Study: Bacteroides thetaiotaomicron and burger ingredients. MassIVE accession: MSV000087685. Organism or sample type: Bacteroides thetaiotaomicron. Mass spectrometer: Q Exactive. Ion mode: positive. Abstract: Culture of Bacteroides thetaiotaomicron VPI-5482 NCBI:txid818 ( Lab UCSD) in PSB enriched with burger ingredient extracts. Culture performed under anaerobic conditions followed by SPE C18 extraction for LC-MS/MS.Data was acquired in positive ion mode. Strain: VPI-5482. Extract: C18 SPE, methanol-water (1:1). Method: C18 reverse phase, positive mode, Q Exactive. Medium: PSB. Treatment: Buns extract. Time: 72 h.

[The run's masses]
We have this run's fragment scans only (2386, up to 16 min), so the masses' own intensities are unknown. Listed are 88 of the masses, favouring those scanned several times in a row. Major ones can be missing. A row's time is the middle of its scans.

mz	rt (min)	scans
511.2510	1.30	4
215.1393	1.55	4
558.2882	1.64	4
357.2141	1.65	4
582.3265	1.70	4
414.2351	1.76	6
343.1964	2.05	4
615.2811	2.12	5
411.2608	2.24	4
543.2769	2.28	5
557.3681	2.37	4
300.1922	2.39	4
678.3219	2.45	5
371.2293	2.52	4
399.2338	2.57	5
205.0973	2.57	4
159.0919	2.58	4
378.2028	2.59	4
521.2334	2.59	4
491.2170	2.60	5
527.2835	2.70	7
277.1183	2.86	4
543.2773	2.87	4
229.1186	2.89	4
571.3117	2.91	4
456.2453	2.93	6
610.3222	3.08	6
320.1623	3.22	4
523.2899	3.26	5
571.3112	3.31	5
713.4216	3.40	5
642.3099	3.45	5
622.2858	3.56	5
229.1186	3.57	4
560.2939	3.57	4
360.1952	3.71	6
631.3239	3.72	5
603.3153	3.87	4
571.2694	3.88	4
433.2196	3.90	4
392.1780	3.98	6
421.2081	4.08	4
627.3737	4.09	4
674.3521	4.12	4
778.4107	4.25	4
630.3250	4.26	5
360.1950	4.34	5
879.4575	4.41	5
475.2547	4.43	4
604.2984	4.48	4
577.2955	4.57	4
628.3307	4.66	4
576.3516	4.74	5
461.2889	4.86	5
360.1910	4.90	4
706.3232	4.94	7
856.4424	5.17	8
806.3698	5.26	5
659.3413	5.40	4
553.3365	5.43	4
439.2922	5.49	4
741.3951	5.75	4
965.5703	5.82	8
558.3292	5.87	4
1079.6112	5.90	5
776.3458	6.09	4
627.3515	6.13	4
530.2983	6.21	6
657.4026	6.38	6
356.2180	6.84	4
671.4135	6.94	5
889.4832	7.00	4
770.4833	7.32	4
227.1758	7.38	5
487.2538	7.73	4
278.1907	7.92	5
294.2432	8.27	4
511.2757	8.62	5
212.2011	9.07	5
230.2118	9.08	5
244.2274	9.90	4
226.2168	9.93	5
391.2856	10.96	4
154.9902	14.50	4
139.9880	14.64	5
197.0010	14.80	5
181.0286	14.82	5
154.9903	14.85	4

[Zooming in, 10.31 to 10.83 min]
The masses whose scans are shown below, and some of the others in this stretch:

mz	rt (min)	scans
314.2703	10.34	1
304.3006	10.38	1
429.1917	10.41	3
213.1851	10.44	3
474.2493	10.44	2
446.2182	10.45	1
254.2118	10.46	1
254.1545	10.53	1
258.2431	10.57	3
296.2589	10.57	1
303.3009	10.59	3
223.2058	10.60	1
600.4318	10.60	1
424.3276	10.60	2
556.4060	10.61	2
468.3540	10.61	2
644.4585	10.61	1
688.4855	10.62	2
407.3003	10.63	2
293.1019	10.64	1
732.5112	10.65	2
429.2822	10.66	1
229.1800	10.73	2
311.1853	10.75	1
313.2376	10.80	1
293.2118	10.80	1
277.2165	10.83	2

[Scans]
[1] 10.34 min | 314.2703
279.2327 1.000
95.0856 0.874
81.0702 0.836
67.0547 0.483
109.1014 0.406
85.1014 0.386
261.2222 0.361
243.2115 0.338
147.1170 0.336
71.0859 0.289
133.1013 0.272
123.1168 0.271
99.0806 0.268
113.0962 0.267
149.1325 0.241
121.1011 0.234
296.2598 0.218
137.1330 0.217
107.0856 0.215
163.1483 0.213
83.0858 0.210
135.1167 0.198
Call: The ion is C18H36NO3+.
Peaks:
  67.0547: C5H7+
  71.0859: C5H11+
  81.0702: C6H9+
  83.0858: C6H11+
  85.1014: C6H13+
  95.0856: C7H11+
  99.0806: C6H11O+
  107.0856: C8H11+
  109.1014: C8H13+
  113.0962: C7H13O+
  121.1011: C9H13+
  123.1168: C9H15+
  133.1013: C10H13+
  135.1167: C10H15+
  137.1330: C10H17+
  147.1170: C11H15+
  149.1325: C11H17+
  163.1483: C12H19+
  243.2115: C18H27+
  261.2222: C18H29O+
  279.2327: C18H31O2+
  296.2598: C18H34NO2+

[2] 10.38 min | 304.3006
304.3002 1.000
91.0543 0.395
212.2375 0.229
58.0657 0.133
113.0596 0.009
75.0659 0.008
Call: The ion is C21H38N+. Class: Benzene and substituted derivatives.
Peaks:
  58.0657: C3H8N+
  91.0543: C7H7+
  212.2375: C14H30N+
  304.3002: C21H38N+ precursor

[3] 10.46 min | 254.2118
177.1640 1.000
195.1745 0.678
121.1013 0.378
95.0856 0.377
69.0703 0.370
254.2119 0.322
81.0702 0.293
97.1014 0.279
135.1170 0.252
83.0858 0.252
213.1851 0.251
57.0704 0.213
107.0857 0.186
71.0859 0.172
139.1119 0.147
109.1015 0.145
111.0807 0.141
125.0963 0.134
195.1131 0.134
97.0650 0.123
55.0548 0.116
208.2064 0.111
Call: The ion is C15H28NO2+.
Peaks:
  55.0548: C4H7+
  57.0704: C4H9+
  69.0703: C5H9+
  71.0859: C5H11+
  81.0702: C6H9+
  83.0858: C6H11+
  95.0856: C7H11+
  97.0650: C6H9O+
  97.1014: C7H13+
  107.0857: C8H11+
  109.1015: C8H13+
  111.0807: C7H11O+
  121.1013: C9H13+
  125.0963: C8H13O+
  135.1170: C10H15+
  139.1119: C9H15O+
  177.1640: C13H21+
  195.1745: C13H23O+
  208.2064: C14H26N+
  213.1851: C13H25O2+
  254.2119: C15H28NO2+ precursor

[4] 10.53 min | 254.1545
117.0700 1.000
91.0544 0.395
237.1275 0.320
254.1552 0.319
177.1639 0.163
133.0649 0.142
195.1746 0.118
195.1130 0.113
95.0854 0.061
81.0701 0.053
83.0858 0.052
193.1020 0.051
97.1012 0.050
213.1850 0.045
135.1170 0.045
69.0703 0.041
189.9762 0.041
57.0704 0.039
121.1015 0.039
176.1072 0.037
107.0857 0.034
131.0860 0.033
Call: Best formula C17H19NO as [M+H]+; not identified further.
Peaks:
  69.0703: C5H9+
  81.0701: C6H9+
  83.0858: C6H11+
  91.0544: C7H7+
  95.0854: C7H11+
  97.1012: C7H13+
  117.0700: C9H9+
  133.0649: C9H9O+
  135.1170: C10H15+
  193.1020: C15H13+
  237.1275: C17H17O+
  254.1552: C17H20NO+ precursor

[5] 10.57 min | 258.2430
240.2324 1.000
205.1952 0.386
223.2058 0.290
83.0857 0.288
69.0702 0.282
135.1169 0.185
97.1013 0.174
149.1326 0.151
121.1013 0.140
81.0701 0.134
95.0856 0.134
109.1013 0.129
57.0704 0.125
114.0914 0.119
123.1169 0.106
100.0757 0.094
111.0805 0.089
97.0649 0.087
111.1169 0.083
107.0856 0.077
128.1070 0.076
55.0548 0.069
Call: The ion is C15H32NO2+.
Peaks:
  55.0548: C4H7+
  57.0704: C4H9+
  69.0702: C5H9+
  81.0701: C6H9+
  83.0857: C6H11+
  95.0856: C7H11+
  97.0649: C6H9O+
  97.1013: C7H13+
  100.0757: C5H10NO+
  107.0856: C8H11+
  109.1013: C8H13+
  111.0805: C7H11O+
  111.1169: C8H15+
  114.0914: C6H12NO+
  121.1013: C9H13+
  123.1169: C9H15+
  128.1070: C7H14NO+
  135.1169: C10H15+
  205.1952: C15H25+
  223.2058: C15H27O+
  240.2324: C15H30NO+

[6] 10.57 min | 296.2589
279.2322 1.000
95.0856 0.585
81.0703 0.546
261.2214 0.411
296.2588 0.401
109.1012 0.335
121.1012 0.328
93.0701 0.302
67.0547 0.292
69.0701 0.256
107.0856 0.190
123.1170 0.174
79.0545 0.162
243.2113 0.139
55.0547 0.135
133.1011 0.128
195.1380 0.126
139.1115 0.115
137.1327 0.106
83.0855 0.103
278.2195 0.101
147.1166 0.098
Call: The ion is C18H34NO2+.
Peaks:
  55.0547: C4H7+
  67.0547: C5H7+
  69.0701: C5H9+
  79.0545: C6H7+
  81.0703: C6H9+
  83.0855: C6H11+
  93.0701: C7H9+
  95.0856: C7H11+
  107.0856: C8H11+
  109.1012: C8H13+
  121.1012: C9H13+
  123.1170: C9H15+
  133.1011: C10H13+
  137.1327: C10H17+
  139.1115: C9H15O+
  147.1166: C11H15+
  195.1380: C12H19O2+
  243.2113: C18H27+
  261.2214: C18H29O+
  279.2322: C18H31O2+
  296.2588: C18H34NO2+ precursor

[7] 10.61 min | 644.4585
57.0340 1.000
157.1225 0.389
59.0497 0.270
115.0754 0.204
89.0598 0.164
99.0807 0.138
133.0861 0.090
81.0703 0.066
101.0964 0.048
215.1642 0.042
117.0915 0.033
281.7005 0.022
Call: Ion C31H66NO12+, likely [M+NH4]+ of C31H62O12; structure open. Class: Organooxygen compounds.
Candidates for C31H62O12 [M+NH4]+, with the chance of each:
  C=CCOCC(C)OCC(C)OCC(C)OCC(C)OCC(C)OCC(C)OCCOCCOCCOCCOCCO (in silico), p=10%
  none of these, p=90%
Peaks:
  57.0340: C3H5O+
  59.0497: C3H7O+
  81.0703: C6H9+
  89.0598: C4H9O2+
  99.0807: C6H11O+
  101.0964: C6H13O+
  115.0754: C6H11O2+
  133.0861: C6H13O3+
  157.1225: C9H17O2+
  215.1642: C12H23O3+

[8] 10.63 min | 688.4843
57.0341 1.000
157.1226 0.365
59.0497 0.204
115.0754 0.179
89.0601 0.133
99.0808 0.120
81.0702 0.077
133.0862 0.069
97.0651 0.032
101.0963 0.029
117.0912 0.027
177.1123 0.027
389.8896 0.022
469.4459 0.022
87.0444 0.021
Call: Ion C33H70NO13+, likely [M+NH4]+ of C33H66O13; structure open. Class: Organooxygen compounds.
Peaks:
  57.0341: C3H5O+
  59.0497: C3H7O+
  81.0702: C6H9+
  89.0601: C4H9O2+
  99.0808: C6H11O+
  115.0754: C6H11O2+
  133.0862: C6H13O3+
  157.1226: C9H17O2+

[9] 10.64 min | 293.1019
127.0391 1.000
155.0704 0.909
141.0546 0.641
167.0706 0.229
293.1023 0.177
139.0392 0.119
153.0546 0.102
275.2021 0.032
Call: Ion C15H17O6+; neutral C15H16O6, RDBE 8; structure open.
Peaks:
  127.0391: C6H7O3+
  139.0392: C7H7O3+
  141.0546: C7H9O3+
  153.0546: C8H9O3+
  155.0704: C8H11O3+
  167.0706: C9H11O3+
  293.1023: C15H17O6+ precursor

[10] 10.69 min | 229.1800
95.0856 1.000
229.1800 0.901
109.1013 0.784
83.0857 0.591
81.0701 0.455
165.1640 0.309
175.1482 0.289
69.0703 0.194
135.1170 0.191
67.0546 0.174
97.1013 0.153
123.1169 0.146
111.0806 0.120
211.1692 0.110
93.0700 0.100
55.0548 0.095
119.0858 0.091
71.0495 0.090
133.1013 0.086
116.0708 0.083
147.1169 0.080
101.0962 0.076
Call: The ion is C13H25O3+. Class: Fatty Acyls.
Peaks:
  55.0548: C4H7+
  67.0546: C5H7+
  69.0703: C5H9+
  71.0495: C4H7O+
  81.0701: C6H9+
  83.0857: C6H11+
  93.0700: C7H9+
  95.0856: C7H11+
  97.1013: C7H13+
  101.0962: C6H13O+
  109.1013: C8H13+
  111.0806: C7H11O+
  119.0858: C9H11+
  123.1169: C9H15+
  133.1013: C10H13+
  135.1170: C10H15+
  147.1169: C11H15+
  165.1640: C12H21+
  175.1482: C13H19+
  211.1692: C13H23O2+
  229.1800: C13H25O3+ precursor

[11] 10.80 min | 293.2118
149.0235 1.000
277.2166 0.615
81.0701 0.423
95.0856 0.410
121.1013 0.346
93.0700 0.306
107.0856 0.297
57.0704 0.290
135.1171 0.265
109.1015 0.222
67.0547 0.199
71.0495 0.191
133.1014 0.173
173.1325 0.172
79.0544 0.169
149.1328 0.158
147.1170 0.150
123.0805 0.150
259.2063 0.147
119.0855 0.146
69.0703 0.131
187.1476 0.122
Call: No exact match. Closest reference: FA 18:2;O ([M+H-H2O]+ 279.2319), shifted by +13.9793 (+O -H2). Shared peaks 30, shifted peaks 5. That gives C18H29O3+. The formula is firmer than the structure.
Peaks:
  57.0704: C4H9+
  67.0547: C5H7+
  69.0703: C5H9+
  71.0495: C4H7O+
  79.0544: C6H7+
  81.0701: C6H9+
  93.0700: C7H9+
  95.0856: C7H11+
  107.0856: C8H11+
  109.1015: C8H13+
  119.0855: C9H11+
  121.1013: C9H13+
  123.0805: C8H11O+
  133.1014: C10H13+
  135.1171: C10H15+
  147.1170: C11H15+
  149.1328: C11H17+
  173.1325: C13H17+

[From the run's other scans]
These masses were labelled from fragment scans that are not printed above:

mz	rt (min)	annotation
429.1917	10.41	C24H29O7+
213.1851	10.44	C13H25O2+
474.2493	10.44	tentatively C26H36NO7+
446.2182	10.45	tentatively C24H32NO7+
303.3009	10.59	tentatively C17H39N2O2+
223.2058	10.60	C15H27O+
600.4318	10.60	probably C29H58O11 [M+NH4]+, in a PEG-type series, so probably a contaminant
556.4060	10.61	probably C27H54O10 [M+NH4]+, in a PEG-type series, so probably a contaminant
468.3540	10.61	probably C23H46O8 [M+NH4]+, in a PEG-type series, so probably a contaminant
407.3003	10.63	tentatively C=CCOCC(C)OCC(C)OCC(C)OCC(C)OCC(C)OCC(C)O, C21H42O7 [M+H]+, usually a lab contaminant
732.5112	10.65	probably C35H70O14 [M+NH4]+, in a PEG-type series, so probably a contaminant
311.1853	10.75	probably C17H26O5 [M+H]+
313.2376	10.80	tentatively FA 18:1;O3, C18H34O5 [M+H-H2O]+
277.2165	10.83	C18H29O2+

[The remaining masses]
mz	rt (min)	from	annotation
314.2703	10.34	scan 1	C18H36NO3+
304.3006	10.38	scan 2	C21H38N+
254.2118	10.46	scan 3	C15H28NO2+
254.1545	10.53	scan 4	probably C17H19NO [M+H]+
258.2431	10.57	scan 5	C15H32NO2+
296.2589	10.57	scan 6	C18H34NO2+
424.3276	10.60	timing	probably [M+NH4]+ of the molecule that gives 407.3003 (tentatively C=CCOCC(C)OCC(C)OCC(C)OCC(C)OCC(C)OCC(C)O), usually a lab contaminant
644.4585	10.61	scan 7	probably C31H62O12 [M+NH4]+, in a PEG-type series, so probably a contaminant
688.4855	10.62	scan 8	probably C33H66O13 [M+NH4]+, in a PEG-type series, so probably a contaminant
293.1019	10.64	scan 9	C15H17O6+
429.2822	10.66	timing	probably [M+Na]+ of the molecule that gives 407.3003 (tentatively C=CCOCC(C)OCC(C)OCC(C)OCC(C)OCC(C)OCC(C)O), usually a lab contaminant
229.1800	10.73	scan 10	C13H25O3+
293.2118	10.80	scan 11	C18H29O3+

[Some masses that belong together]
- At 10.63 min, 3 masses probably come from one molecule, tentatively C=CCOCC(C)OCC(C)OCC(C)OCC(C)OCC(C)OCC(C)O (C21H42O7), usually a lab contaminant: 407.3003 [M+H]+, 429.2822 [M+Na]+ and 424.3276 [M+NH4]+.